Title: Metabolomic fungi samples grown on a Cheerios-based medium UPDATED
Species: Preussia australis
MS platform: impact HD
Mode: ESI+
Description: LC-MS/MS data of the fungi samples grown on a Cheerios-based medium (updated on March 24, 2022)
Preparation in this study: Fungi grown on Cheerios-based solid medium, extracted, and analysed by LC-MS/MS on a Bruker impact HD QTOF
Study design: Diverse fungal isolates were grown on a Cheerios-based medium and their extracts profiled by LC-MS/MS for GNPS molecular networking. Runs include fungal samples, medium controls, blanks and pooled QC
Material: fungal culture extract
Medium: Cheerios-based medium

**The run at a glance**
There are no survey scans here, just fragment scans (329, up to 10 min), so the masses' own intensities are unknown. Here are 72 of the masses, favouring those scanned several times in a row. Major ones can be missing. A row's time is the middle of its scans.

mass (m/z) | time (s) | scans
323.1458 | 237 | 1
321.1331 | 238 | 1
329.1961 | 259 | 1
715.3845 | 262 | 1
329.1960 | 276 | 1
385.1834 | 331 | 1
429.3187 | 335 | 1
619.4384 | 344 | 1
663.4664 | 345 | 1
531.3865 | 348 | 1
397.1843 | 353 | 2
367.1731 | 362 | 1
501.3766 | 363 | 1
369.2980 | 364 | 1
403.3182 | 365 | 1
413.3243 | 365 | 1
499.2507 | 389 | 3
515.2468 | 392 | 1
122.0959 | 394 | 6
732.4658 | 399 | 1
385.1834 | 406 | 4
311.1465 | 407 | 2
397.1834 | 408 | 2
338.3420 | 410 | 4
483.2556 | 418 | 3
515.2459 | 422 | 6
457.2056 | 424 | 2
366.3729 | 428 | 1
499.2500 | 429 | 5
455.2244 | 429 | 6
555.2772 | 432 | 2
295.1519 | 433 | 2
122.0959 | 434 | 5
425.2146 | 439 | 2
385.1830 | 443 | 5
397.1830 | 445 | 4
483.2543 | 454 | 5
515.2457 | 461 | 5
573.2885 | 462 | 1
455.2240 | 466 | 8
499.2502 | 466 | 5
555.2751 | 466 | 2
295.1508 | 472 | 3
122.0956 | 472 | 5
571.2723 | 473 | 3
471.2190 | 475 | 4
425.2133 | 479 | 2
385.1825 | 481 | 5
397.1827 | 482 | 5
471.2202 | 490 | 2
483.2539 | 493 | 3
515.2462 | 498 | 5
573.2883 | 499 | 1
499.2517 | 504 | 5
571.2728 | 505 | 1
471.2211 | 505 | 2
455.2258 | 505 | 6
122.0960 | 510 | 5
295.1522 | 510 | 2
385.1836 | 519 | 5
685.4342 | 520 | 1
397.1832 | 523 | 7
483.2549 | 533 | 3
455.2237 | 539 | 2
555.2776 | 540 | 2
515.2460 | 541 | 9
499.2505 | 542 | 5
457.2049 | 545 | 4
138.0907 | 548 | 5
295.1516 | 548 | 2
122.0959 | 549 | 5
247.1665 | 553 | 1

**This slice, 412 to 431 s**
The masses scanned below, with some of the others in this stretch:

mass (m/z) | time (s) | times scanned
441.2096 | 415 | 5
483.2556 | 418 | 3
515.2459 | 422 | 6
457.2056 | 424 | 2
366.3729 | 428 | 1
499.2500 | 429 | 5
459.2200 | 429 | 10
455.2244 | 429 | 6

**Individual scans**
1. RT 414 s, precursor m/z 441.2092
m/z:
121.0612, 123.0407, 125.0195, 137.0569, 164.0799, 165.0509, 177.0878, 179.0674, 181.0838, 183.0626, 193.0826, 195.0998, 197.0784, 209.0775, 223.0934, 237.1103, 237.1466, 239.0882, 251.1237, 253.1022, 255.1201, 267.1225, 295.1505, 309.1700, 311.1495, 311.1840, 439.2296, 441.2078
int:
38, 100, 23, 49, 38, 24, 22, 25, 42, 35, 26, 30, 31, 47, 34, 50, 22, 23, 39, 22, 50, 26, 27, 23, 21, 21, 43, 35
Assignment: Ion C20H34NaO9+, likely [M+Na]+ of C20H34O9; structure open. A better scan would help confirm this. (p = 0.79).
Peak formulas, by exact mass:
- m/z 441.2078 C20H34NaO9+ precursor
- m/z 311.1495 C16H23O6+
- m/z 309.1700 C17H25O5+
- m/z 251.1237 C12H20NaO4+ (loss of C8H14O5)
- m/z 239.0882 C10H16NaO5+
- m/z 125.0195 C4H6NaO3+

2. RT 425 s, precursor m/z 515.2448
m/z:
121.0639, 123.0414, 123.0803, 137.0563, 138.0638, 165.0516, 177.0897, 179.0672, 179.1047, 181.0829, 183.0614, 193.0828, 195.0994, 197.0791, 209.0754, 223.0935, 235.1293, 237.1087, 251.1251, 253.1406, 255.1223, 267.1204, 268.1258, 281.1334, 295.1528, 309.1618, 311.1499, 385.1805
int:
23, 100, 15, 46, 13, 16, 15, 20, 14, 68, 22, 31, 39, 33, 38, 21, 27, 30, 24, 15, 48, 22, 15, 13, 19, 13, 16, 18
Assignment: Ion formula probably C21H35N6O9+. This spectrum alone may not be enough to confirm it. (p = 0.68).
Peak formulas, by exact mass:
- m/z 385.1805 C15H25N6O6+ (loss of C6H10O3)
- m/z 311.1499 C16H23O6+
- m/z 123.0803 C8H11O+

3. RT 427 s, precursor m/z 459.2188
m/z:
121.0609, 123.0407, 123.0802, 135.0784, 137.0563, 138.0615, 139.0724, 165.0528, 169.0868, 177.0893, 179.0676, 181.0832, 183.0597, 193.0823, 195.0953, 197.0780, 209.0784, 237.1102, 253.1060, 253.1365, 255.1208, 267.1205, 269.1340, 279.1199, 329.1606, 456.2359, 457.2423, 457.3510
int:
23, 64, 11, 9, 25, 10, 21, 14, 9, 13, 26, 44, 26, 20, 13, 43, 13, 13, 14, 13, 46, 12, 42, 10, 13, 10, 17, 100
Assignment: Reads as magnesium adduct ion (MgC16H38N3O8Cl+). (p = 0.85)

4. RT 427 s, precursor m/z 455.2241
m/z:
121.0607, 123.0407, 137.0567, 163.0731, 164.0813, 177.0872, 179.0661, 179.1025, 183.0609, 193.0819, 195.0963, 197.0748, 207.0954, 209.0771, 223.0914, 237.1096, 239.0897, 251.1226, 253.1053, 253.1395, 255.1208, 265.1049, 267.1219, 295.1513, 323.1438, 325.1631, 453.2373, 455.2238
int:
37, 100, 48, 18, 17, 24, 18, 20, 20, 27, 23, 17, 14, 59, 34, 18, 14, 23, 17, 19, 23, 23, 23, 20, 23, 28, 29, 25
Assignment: Ion C21H36NaO9+, likely [M+Na]+ of C21H36O9; structure open. A better scan would help confirm this. (p = 0.77).
Peak formulas, by exact mass:
- m/z 455.2238 C21H36NaO9+ precursor
- m/z 323.1438 C15H24NaO6+ (loss of C6H12O3)
- m/z 265.1049 C12H18NaO5+ (loss of C9H18O4)
- m/z 179.1025 C9H16NaO2+

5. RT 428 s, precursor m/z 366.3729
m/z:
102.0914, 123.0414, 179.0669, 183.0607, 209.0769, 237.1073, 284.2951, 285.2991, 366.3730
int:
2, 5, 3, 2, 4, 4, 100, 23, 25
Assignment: Tentatively N-cyclohexyloctadecanamide, CCCCCCCCCCCCCCCCCC(=O)NC1CCCCC1 or a related isomer (C24H47NO, [M+H]+). A better scan would help confirm this. (p = 0.68).
Peak formulas, by exact mass:
- m/z 366.3730 C24H48NO+ precursor
- m/z 284.2951 C18H38NO+ (loss of C6H10)

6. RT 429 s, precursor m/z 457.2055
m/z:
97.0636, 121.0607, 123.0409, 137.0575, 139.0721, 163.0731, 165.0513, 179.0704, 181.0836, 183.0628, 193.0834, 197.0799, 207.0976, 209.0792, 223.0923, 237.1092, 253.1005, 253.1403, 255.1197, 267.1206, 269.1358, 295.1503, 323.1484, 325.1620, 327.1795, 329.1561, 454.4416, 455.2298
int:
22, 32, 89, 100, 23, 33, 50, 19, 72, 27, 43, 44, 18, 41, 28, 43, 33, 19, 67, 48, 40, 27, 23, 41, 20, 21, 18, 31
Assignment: Ion C20H34NaO10+, likely [M+Na]+ of C20H34O10; structure open. A better scan would help confirm this. (p = 0.77).
Peak formulas, by exact mass:
- m/z 329.1561 C14H26NaO7+ (loss of C6H8O3)
- m/z 325.1620 C15H26NaO6+ (loss of C5H8O4)
- m/z 323.1484 C17H23O6+
- m/z 139.0721 C6H12NaO2+
- m/z 97.0636 C6H9O+

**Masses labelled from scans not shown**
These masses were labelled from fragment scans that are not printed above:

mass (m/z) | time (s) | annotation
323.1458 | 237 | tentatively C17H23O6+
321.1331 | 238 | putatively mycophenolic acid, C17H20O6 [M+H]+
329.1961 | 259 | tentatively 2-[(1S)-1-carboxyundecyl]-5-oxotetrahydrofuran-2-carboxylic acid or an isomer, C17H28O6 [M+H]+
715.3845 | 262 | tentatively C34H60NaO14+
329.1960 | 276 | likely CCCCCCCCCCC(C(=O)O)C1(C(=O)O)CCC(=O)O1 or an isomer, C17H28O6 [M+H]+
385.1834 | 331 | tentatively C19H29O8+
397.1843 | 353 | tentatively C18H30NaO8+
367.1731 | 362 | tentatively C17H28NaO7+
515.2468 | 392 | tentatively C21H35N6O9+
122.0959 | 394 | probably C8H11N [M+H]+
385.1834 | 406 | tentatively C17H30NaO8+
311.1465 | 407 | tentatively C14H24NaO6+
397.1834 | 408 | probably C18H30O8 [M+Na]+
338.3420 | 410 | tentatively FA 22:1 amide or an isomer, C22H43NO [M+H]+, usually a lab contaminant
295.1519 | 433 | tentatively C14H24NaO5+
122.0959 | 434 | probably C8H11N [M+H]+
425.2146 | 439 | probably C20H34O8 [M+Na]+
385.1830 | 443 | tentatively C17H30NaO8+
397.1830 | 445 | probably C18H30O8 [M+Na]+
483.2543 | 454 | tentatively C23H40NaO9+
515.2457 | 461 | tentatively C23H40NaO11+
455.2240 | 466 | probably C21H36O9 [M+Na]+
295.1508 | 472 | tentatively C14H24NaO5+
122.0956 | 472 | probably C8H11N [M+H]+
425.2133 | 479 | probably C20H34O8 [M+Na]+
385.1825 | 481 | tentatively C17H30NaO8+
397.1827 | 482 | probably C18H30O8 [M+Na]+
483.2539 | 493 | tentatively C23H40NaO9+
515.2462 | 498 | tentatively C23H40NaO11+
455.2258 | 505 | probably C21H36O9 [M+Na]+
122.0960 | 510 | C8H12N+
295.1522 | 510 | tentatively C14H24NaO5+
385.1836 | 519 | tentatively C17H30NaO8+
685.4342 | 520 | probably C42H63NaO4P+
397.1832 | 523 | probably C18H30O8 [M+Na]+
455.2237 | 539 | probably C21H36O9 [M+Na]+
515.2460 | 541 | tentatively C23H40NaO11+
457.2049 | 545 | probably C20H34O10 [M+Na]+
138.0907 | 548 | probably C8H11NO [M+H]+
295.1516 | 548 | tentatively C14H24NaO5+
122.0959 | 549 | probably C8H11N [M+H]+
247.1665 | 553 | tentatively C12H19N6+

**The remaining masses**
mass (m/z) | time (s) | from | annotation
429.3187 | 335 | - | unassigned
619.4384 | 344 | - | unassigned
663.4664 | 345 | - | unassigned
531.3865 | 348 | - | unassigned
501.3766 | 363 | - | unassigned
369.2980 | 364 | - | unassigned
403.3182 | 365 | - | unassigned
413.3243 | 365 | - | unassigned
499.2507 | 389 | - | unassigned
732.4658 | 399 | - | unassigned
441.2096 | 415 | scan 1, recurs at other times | probably C20H34O9 [M+Na]+ (perhaps background, or a peak's tail)
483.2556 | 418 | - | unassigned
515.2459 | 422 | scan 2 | tentatively C21H35N6O9+
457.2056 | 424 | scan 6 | probably C20H34O10 [M+Na]+
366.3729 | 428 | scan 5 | tentatively N-cyclohexyloctadecanamide or an isomer, C24H47NO [M+H]+, usually a lab contaminant
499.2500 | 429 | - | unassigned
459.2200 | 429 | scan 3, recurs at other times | probably a magnesium adduct ion (perhaps background, or a peak's tail)
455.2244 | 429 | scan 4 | probably C21H36O9 [M+Na]+
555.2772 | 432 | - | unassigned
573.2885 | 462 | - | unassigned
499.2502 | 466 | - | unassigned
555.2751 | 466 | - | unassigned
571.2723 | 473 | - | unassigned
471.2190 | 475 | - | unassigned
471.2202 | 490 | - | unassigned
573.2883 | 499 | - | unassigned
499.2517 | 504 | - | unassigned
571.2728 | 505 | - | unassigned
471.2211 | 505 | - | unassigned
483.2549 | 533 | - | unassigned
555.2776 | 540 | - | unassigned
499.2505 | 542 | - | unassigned